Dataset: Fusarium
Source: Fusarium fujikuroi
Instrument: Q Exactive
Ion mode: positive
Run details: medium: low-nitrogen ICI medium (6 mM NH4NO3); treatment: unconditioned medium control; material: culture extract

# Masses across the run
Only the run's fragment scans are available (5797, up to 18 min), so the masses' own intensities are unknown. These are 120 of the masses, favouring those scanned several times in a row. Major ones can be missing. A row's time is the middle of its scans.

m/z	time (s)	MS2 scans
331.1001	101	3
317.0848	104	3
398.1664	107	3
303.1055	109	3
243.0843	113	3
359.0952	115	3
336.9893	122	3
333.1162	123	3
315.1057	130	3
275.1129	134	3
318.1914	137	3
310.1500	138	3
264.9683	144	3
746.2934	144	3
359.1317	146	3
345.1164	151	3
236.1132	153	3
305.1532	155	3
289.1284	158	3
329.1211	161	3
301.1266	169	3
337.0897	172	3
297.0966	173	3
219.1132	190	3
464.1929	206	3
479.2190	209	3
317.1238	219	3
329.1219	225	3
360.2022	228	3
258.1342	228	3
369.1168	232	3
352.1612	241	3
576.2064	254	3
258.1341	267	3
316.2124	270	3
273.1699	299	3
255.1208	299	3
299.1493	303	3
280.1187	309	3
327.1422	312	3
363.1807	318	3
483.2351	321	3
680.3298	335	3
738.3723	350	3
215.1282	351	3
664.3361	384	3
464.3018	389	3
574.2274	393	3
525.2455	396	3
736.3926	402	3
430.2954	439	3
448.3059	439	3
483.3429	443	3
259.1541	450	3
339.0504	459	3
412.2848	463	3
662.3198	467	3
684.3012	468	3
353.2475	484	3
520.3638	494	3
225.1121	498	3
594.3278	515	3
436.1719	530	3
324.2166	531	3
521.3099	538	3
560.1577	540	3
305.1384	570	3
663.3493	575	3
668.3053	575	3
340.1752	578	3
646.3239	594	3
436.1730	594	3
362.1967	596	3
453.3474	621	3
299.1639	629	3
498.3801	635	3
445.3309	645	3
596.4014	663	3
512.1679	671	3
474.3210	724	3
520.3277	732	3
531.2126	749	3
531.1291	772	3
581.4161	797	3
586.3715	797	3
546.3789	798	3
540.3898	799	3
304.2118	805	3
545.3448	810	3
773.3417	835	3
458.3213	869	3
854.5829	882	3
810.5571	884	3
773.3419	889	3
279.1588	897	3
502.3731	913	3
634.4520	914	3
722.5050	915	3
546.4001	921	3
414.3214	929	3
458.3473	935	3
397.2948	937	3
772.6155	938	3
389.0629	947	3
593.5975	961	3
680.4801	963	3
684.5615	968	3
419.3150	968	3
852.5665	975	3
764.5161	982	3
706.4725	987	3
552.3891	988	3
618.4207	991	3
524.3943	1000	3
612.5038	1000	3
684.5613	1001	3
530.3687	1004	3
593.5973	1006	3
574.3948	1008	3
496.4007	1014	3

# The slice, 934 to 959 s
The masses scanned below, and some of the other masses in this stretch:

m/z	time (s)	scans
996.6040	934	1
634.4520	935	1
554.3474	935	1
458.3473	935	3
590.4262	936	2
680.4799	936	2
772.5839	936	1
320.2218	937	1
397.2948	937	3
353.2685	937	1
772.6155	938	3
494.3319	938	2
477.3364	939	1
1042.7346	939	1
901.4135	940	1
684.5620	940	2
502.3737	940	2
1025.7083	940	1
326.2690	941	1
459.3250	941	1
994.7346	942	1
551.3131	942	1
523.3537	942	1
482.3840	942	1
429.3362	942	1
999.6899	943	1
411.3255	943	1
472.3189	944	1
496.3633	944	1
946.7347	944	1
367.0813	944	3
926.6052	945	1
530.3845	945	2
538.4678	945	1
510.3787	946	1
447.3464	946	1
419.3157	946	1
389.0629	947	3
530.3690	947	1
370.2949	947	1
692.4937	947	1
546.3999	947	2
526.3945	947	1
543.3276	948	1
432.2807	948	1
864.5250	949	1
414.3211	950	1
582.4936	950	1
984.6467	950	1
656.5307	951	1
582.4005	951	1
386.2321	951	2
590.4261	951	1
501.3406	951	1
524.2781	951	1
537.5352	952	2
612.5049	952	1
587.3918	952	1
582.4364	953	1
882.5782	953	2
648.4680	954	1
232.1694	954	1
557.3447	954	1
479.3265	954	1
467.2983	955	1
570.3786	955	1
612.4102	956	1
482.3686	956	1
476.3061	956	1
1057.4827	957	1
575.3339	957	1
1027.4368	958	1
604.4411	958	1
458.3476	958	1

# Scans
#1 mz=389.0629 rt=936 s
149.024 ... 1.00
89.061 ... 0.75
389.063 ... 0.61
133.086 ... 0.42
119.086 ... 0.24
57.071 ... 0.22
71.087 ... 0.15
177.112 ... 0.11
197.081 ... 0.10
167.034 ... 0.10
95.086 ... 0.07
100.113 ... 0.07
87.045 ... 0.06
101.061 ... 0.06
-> By mass alone: 119.086 C9H11+, 95.086 C7H11+, 89.061 C4H9O2+, 71.087 C5H11+, 57.071 C4H9+. Candidate ion formulas, none certain: C15H18O10P+, score 0.31; C20H14NaO7+, score 0.21.

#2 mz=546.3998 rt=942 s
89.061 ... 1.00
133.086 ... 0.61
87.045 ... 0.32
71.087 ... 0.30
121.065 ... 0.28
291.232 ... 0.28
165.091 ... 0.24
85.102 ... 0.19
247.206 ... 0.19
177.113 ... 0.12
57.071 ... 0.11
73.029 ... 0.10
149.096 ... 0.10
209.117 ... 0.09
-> Assigned ions: 291.232 C19H31O2+, 121.065 C8H9O+, 87.045 C4H7O2+, 71.087 C5H11+. Tentatively CCCCCCCCCc1ccc(OCCOCCOCCOCCOCCOCCOCCO)cc1 or a related isomer (C29H52O8, [M+NH4]+). (p = 0.52). Class: Benzene and substituted derivatives.
Ranked candidates for C29H52O8 [M+NH4]+: CCCCCCCCCc1ccc(OCCOCCOCCOCCOCCOCCOCCO)cc1 0.22 | CCCCCCC(C)(C)c1ccc(OCCOCCOCCOCCOCCOCCOCCO)cc1 0.18 | none of these 0.60

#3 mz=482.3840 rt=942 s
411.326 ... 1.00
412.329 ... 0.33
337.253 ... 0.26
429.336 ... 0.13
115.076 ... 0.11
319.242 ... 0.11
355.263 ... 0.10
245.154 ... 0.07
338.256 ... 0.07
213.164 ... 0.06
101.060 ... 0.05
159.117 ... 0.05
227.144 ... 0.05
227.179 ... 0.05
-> Peaks explained: 429.336 C28H45O3+, 411.326 C28H43O2+. Tentatively CC(CCC(=O)OC(C)(C)C)C1CCC2C3C(O)CC4CC(O)CCC4(C)C3CC(O)C12C or a related isomer (C28H48O5, [M+NH4]+). (p = 0.51) Class: Steroids and steroid derivatives.

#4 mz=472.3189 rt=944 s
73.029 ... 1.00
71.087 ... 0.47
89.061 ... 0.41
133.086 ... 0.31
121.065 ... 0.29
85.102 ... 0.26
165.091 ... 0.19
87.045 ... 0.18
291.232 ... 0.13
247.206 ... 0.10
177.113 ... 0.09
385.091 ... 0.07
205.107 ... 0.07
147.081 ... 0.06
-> By mass alone: 89.061 C4H9O2+, 87.045 C4H7O2+, 85.102 C6H13+, 73.029 C3H5O2+, 71.087 C5H11+. Candidate ion formulas, none certain: C25H47NO5P+, score 0.17.

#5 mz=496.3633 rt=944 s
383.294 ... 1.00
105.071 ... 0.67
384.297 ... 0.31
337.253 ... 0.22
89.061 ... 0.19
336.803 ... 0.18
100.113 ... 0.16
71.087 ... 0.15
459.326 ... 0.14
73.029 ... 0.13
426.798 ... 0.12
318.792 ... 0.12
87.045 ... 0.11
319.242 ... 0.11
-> Fragments: 383.294 C26H39O2+, 105.071 C8H9+. Tentatively CCOC(=O)CCC(C)C1CCC2C3C(O)CC4CC(OC(C)=O)CCC4(C)C3CC(O)C12C or a related isomer (C28H46O6, [M+NH4]+). (p = 0.50). Class: Steroids and steroid derivatives.
Ranked candidates for C28H46O6 [M+NH4]+: CCOC(=O)CCC(C)C1CCC2C3C(O)CC4CC(OC(C)=O)CCC4(C)C3CC(O)C12C 0.10 | CC(CCC(=O)OCC=CCO)C1CCC2C3C(O)CC4CC(O)CCC4(C)C3CC(O)C12C 0.07 | none of these 0.83

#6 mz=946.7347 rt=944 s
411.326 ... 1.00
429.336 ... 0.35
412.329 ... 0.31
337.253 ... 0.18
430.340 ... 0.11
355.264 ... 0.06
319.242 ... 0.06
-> Appears at about the same time as scan 3, and together they fit one molecule, C28H48O5, as [M+NH4]+ there and [2M+NH4]+ here. Tentatively CC(CCC(=O)OC(C)(C)C)C1CCC2C3C(O)CC4CC(O)CCC4(C)C3CC(O)C12C or a related isomer (C28H48O5, [2M+NH4]+). (p = 0.50) Class: Steroids and steroid derivatives. Another ion of the same compound would help confirm this.

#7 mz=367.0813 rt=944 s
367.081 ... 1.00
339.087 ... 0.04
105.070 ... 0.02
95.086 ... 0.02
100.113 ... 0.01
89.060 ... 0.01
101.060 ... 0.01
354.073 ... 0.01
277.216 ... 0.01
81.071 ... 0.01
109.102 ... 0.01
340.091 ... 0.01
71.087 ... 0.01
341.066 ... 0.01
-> Losses from the precursor: CO to 339.087. Tentative composition C20H15O7+. This scan alone may not settle the call.

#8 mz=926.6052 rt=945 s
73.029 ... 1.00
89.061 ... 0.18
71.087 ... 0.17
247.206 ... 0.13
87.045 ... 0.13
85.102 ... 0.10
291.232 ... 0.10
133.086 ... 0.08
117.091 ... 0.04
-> By mass alone: 89.061 C4H9O2+, 87.045 C4H7O2+, 85.102 C6H13+, 73.029 C3H5O2+, 71.087 C5H11+.

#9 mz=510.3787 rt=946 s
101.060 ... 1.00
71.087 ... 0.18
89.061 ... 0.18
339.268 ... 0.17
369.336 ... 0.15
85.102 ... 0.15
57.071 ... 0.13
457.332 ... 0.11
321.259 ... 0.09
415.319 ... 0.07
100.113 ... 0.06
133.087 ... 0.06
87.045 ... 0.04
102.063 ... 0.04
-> Fragment formulas: 369.336 C23H45O3+, 101.060 C5H9O2+, 85.102 C6H13+, 71.087 C5H11+. C29H52NO6+; most likely C29H48O6 as [M+NH4]+. No structure assigned. (p = 0.96) Class: Steroids and steroid derivatives.

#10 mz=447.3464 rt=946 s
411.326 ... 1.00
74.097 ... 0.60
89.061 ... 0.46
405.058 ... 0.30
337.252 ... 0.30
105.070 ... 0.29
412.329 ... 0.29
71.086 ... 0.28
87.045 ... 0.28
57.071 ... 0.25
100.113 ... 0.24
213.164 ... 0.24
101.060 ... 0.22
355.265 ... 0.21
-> Fragment formulas: 411.326 C28H43O2+, 105.070 C8H9+, 87.045 C4H7O2+, 71.086 C5H11+. The ion is C28H47O4+. (p = 0.96) Class: Steroids and steroid derivatives.

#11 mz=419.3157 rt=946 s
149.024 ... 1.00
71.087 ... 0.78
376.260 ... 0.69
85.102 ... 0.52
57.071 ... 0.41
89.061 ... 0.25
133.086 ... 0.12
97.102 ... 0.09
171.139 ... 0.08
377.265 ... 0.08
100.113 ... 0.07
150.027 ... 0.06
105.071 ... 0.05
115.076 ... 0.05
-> By mass alone: 97.102 C7H13+, 89.061 C4H9O2+, 85.102 C6H13+, 71.087 C5H11+, 57.071 C4H9+.

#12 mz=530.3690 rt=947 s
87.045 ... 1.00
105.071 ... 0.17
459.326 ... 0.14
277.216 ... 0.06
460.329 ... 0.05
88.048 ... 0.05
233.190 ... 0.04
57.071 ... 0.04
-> Fragments: 277.216 C18H29O2+, 105.071 C8H9+, 87.045 C4H7O2+. Tentatively CCCCCCCCc1ccc(OCCOCCOCCOCCOCCOCCOC(C)=O)cc1 or a related isomer (C28H48O8, [M+NH4]+). (p = 0.51).
Ranked candidates for C28H48O8 [M+NH4]+: CCCCCCCCc1ccc(OCCOCCOCCOCCOCCOCCOC(C)=O)cc1 0.40 | none of these 0.60

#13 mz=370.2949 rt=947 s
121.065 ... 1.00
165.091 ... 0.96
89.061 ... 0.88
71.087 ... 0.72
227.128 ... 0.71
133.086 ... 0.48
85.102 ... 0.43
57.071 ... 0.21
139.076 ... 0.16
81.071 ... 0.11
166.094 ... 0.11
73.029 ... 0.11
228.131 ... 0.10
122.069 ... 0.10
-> Fragments: 227.128 C12H19O4+, 165.091 C10H13O2+, 121.065 C8H9O+, 71.087 C5H11+. The ion is C21H40NO4+. (p = 1.00)

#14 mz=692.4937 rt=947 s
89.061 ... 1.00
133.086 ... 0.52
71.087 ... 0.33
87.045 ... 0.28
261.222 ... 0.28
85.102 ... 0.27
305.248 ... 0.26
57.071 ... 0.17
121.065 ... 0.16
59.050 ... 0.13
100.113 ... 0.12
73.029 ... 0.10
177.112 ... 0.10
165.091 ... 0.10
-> Fragment formulas: 133.086 C6H13O3+, 89.061 C4H9O2+, 87.045 C4H7O2+, 71.087 C5H11+. C36H70NO11+; most likely C36H66O11 as [M+NH4]+. No structure assigned. (p = 0.85).
Ranked candidates for C36H66O11 [M+NH4]+: CCCCCCCCCCc1ccc(OCCOCCOCCOCCOCCOCCOCCOCCOCCOCCO)cc1 (in silico) 0.07 | CCCCCCCCCCc1ccccc1OCCOCCOCCOCCOCCOCCOCCOCCOCCOCCO 0.05 | none of these 0.88

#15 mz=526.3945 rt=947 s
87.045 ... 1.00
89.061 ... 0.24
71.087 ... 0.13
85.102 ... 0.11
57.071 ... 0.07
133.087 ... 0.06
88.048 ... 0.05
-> Fragments: 133.087 C6H13O3+, 89.061 C4H9O2+, 87.045 C4H7O2+, 85.102 C6H13+, 71.087 C5H11+, 57.071 C4H9+. C26H56NO9+; most likely C26H52O9 as [M+NH4]+. No structure assigned. (p = 0.94).
Ranked candidates for C26H52O9 [M+NH4]+: CCCCCCCCCCOCCOCCOCCOCCOCCOCCOCCOC(C)=O 0.50 | none of these 0.50

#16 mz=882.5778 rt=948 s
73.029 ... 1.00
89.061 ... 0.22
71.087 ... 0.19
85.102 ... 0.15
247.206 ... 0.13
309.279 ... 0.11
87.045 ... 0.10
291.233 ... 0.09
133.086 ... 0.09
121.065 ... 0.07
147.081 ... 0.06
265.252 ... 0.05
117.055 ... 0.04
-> By mass alone: 89.061 C4H9O2+, 87.045 C4H7O2+, 85.102 C6H13+, 73.029 C3H5O2+, 71.087 C5H11+.

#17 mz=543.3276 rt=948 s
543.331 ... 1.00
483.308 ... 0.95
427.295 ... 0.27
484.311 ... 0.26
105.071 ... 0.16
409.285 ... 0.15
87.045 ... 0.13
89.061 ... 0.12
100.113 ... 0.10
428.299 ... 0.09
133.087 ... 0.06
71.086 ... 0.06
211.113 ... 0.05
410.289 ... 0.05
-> Losses from the precursor: C2H4O2 to 483.308. Assigned product ions: 483.308 C28H44NaO5+, 105.071 C8H9+. Tentative composition C30H48NaO7+. (p = 0.51)

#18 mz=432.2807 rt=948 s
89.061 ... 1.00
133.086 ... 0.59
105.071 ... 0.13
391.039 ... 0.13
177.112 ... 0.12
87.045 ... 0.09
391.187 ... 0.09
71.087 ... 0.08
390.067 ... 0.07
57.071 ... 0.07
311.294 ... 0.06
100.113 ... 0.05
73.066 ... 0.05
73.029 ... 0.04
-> Fragment formulas: 133.086 C6H13O3+, 89.061 C4H9O2+. Likely Nonaethylene glycol, OCCOCCOCCOCCOCCOCCOCCOCCOCCO (C18H38O10, [M+NH4]+). (p = 0.83).
Ranked candidates for C18H38O10 [M+NH4]+: Nonaethylene glycol, OCCOCCOCCOCCOCCOCCOCCOCCOCCO 0.83 | none of these 0.17

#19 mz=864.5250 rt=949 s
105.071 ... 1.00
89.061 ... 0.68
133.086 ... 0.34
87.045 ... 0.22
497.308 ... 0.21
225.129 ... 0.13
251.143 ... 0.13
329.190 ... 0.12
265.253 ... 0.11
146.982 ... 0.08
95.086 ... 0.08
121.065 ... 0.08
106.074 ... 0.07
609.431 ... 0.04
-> By mass alone: 105.071 C8H9+, 95.086 C7H11+, 89.061 C4H9O2+, 87.045 C4H7O2+.

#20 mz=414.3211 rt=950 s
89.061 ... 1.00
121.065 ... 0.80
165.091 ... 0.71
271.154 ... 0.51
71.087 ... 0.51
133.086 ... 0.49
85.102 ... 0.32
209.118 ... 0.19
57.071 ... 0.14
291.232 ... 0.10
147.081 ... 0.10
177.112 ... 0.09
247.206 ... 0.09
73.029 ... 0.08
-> Assigned product ions: 271.154 C14H23O5+, 165.091 C10H13O2+, 121.065 C8H9O+, 71.087 C5H11+. C23H44NO5+; most likely C23H40O5 as [M+NH4]+. No structure assigned. (p = 0.96)

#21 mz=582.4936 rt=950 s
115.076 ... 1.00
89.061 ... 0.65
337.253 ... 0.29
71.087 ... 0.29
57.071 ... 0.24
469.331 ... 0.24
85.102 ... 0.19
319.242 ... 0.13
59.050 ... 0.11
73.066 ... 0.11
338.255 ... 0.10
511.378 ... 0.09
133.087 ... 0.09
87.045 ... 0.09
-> Peaks explained: 115.076 C6H11O2+, 71.087 C5H11+. Tentatively CCCCCCCCCCCCCCCCCOCCOCCOCCOCCOCCOCCOCCO or a related isomer (C31H64O8, [M+NH4]+). (p = 0.51). Class: Organooxygen compounds.
Ranked candidates for C31H64O8 [M+NH4]+: CCCCCCCCCCCCCCCCCOCCOCCOCCOCCOCCOCCOCCO 0.17 | CCCCCCCCCCCCCCOCC(C)OCC(C)OCC(C)OCCOCCOCCOCCO 0.08 | CCCCCCCCCCCCCCCOCC(C)OCC(C)OCCOCCOCCOCCOCCO 0.07 | none of these 0.68

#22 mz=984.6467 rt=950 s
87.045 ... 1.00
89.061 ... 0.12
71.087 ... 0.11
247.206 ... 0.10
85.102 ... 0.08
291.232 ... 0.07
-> By mass alone: 89.061 C4H9O2+, 87.045 C4H7O2+, 85.102 C6H13+, 71.087 C5H11+.

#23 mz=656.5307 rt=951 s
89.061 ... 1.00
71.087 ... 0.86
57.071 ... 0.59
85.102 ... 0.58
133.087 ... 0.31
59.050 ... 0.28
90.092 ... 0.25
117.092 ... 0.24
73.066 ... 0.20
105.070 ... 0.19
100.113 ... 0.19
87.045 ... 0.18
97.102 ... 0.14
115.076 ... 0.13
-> Fragment formulas: 71.087 C5H11+, 57.071 C4H9+. The ion is C34H74NO10+. (p = 1.00)

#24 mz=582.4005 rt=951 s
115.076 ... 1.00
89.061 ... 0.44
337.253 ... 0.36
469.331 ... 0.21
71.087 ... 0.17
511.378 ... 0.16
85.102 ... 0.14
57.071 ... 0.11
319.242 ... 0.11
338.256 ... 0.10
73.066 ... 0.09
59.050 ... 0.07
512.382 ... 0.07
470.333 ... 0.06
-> Tentative composition C32H56NO8+. Another ion of the same compound would help confirm this. (p = 0.73)

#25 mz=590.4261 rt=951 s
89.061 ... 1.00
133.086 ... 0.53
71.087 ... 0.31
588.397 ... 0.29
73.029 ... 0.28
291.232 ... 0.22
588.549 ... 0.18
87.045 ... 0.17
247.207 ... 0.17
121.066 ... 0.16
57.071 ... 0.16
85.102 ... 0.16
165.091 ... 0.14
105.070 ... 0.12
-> Peaks explained: 73.029 C3H5O2+, 71.087 C5H11+. The ion is C31H60NO9+. (p = 1.00) Class: Phenol ethers.

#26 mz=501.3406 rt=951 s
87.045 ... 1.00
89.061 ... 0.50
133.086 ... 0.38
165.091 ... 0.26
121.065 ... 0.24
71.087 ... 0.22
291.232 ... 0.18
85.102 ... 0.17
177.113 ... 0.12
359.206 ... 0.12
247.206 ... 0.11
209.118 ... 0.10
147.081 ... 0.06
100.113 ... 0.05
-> Candidate ion formulas, none certain: C27H49O8+, score 0.56. Top candidate: [M+H]+ of C27H48O8. Under C27H49O8+: fragments: 291.232 C19H31O2+, 165.091 C10H13O2+, 121.065 C8H9O+, 87.045 C4H7O2+, 85.102 C6H13+, 71.087 C5H11+.

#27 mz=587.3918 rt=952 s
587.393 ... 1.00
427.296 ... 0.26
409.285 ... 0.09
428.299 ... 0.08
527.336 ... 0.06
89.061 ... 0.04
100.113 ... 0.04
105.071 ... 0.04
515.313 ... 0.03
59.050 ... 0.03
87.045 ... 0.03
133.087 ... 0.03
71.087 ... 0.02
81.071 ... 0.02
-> By mass alone: 105.071 C8H9+, 100.113 C6H14N+, 89.061 C4H9O2+, 87.045 C4H7O2+, 59.050 C3H7O+.

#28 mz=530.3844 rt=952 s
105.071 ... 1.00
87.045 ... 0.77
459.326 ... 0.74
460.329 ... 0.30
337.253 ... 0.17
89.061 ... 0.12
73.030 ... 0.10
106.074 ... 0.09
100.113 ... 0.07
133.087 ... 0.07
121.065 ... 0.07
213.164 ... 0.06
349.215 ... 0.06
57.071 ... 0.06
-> Assigned product ions: 459.326 C32H43O2+, 337.253 C24H33O+, 121.065 C8H9O+, 105.071 C8H9+, 87.045 C4H7O2+, 73.030 C3H5O2+. C32H52NO5+; most likely C32H48O5 as [M+NH4]+. No structure assigned. (p = 0.95). Class: Steroids and steroid derivatives.
Ranked candidates for C32H48O5 [M+NH4]+: Cc1ccc(COC(=O)CCC(C)C2CCC3C4C(O)CC5CC(O)CCC5(C)C4CC(O)C23C)cc1 0.17 | CC(CCC(=O)OCCc1ccccc1)C1CCC2C3C(O)CC4CC(O)CCC4(C)C3CC(O)C12C (in silico) 0.09 | none of these 0.74

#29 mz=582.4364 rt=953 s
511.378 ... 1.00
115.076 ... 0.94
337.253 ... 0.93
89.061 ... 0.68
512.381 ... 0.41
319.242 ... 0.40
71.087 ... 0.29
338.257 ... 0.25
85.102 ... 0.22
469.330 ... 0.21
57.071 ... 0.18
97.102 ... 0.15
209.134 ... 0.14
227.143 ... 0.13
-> Peaks explained: 511.378 C33H51O4+, 319.242 C24H31+, 115.076 C6H11O2+, 85.102 C6H13+, 71.087 C5H11+, 57.071 C4H9+. Tentative composition C33H60NO7+. (p = 0.60)

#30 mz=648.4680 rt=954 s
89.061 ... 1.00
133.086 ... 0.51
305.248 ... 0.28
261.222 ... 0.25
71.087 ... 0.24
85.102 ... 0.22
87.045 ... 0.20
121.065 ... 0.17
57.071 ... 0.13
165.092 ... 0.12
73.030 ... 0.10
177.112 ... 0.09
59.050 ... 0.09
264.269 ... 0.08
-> Fragments: 305.248 C20H33O2+, 261.222 C18H29O+, 121.065 C8H9O+, 87.045 C4H7O2+, 85.102 C6H13+, 71.087 C5H11+. The ion is C34H66NO10+. (p = 0.97) Class: Phenol ethers.

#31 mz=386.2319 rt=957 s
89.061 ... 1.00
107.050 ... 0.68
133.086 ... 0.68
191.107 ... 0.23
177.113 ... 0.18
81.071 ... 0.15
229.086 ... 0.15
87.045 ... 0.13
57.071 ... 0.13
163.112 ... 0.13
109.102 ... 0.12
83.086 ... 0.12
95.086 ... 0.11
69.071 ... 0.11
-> Fragments: 191.107 C12H15O2+, 107.050 C7H7O+. C23H32NO4+; most likely C23H28O4 as [M+NH4]+. No structure assigned. (p = 0.94).
Ranked candidates for C23H28O4 [M+NH4]+: CC(C)(C)c1cc(C=O)cc(Cc2cc(C=O)cc(C(C)(C)C)c2O)c1O 0.10 | CC(C)(C)c1cc(Cc2cc(C=O)c(O)c(C(C)(C)C)c2)cc(C=O)c1O 0.05 | none of these 0.85

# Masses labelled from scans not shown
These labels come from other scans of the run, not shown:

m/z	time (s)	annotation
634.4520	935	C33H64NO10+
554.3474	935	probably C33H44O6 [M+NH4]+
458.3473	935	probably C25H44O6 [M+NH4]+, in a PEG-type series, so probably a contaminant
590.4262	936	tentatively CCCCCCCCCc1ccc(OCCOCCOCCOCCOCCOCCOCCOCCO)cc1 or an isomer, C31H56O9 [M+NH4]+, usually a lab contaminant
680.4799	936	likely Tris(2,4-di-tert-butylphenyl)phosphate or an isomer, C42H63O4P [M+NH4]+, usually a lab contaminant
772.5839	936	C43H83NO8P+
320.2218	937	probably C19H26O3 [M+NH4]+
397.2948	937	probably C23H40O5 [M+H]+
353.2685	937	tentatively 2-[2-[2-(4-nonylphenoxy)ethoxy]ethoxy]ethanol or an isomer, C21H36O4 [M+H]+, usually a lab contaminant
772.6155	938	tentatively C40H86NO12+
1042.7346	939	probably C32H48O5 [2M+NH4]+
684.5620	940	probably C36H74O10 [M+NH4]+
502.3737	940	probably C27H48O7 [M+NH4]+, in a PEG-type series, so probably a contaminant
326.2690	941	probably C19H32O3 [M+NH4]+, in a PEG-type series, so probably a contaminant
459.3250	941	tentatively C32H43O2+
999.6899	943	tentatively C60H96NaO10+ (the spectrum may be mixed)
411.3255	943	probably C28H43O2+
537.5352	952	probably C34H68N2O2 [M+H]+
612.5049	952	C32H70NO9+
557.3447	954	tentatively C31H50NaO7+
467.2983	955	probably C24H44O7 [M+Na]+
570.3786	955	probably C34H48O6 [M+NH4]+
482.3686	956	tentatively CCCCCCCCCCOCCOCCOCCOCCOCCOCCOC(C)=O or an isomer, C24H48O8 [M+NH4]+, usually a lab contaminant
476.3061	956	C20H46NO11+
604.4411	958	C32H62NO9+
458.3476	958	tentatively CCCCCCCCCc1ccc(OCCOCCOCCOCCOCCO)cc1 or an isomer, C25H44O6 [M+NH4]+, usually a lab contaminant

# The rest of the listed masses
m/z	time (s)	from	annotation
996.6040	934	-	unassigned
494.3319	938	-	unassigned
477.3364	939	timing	probably [M+H-2H2O]+ of the molecule that gives 1042.7346 (C32H48O5)
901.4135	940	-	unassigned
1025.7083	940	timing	probably [2M+H]+ of the molecule that gives 530.3845 (C32H48O5)
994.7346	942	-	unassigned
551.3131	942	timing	probably [M+K]+ of the molecule that gives 530.3845 (C32H48O5)
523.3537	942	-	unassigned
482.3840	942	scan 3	tentatively CC(CCC(=O)OC(C)(C)C)C1CCC2C3C(O)CC4CC(O)CCC4(C)C3CC(O)C12C or an isomer, C28H48O5 [M+NH4]+
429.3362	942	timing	probably [M+H-2H2O]+ of the molecule that gives 482.3840 (C28H48O5)
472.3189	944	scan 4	unassigned
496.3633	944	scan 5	tentatively CCOC(=O)CCC(C)C1CCC2C3C(O)CC4CC(OC(C)=O)CCC4(C)C3CC(O)C12C or an isomer, C28H46O6 [M+NH4]+
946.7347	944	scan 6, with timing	probably [2M+NH4]+ of the molecule that gives 482.3840 (C28H48O5)
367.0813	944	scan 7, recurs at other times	tentatively C20H15O7+ (perhaps background, or a peak's tail)
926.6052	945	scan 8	unassigned
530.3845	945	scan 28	probably C32H48O5 [M+NH4]+
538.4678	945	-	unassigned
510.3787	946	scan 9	probably C29H48O6 [M+NH4]+
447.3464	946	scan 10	C28H47O4+
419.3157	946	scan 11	unassigned
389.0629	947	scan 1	unassigned
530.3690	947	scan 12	tentatively CCCCCCCCc1ccc(OCCOCCOCCOCCOCCOCCOC(C)=O)cc1 or an isomer, C28H48O8 [M+NH4]+, usually a lab contaminant
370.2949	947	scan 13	C21H40NO4+, in a PEG-type series, so probably a contaminant
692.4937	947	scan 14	probably C36H66O11 [M+NH4]+
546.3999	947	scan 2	tentatively CCCCCCCCCc1ccc(OCCOCCOCCOCCOCCOCCOCCO)cc1 or an isomer, C29H52O8 [M+NH4]+, usually a lab contaminant
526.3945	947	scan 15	probably C26H52O9 [M+NH4]+
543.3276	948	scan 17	tentatively C30H48NaO7+
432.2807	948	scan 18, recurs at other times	likely Nonaethylene glycol, C18H38O10 [M+NH4]+, usually a lab contaminant (perhaps background, or a peak's tail)
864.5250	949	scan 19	unassigned
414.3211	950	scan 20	probably C23H40O5 [M+NH4]+
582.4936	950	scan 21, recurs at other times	tentatively CCCCCCCCCCCCCCCCCOCCOCCOCCOCCOCCOCCOCCO or an isomer, C31H64O8 [M+NH4]+, usually a lab contaminant (perhaps background, or a peak's tail)
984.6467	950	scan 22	unassigned
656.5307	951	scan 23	C34H74NO10+
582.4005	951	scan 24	tentatively C32H56NO8+
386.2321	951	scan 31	probably C23H28O4 [M+NH4]+
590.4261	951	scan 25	C31H60NO9+, in a PEG-type series, so probably a contaminant
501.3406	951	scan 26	unassigned
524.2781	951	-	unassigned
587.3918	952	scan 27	unassigned
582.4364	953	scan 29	tentatively C33H60NO7+
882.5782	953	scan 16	unassigned
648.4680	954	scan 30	C34H66NO10+
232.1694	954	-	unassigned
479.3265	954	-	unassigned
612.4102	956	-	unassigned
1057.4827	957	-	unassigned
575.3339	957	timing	probably [M+Na]+ of the molecule that gives 570.3786 (C34H48O6)
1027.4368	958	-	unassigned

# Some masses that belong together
- At 939 s, 2 masses probably come from one molecule, C32H48O5: 1042.7346 [2M+NH4]+ and 477.3364 [M+H-2H2O]+.
- At 942 s, 3 masses probably come from one molecule, tentatively CC(CCC(=O)OC(C)(C)C)C1CCC2C3C(O)CC4CC(O)CCC4(C)C3CC(O)C12C or an isomer (C28H48O5): 482.3840 [M+NH4]+, 429.3362 [M+H-2H2O]+ and 946.7347 [2M+NH4]+.
- At 945 s, 3 masses probably come from one molecule, C32H48O5: 530.3845 [M+NH4]+, 551.3131 [M+K]+ and 1025.7083 [2M+H]+.
- At 955 s, 2 masses probably come from one molecule, C34H48O6: 570.3786 [M+NH4]+ and 575.3339 [M+Na]+.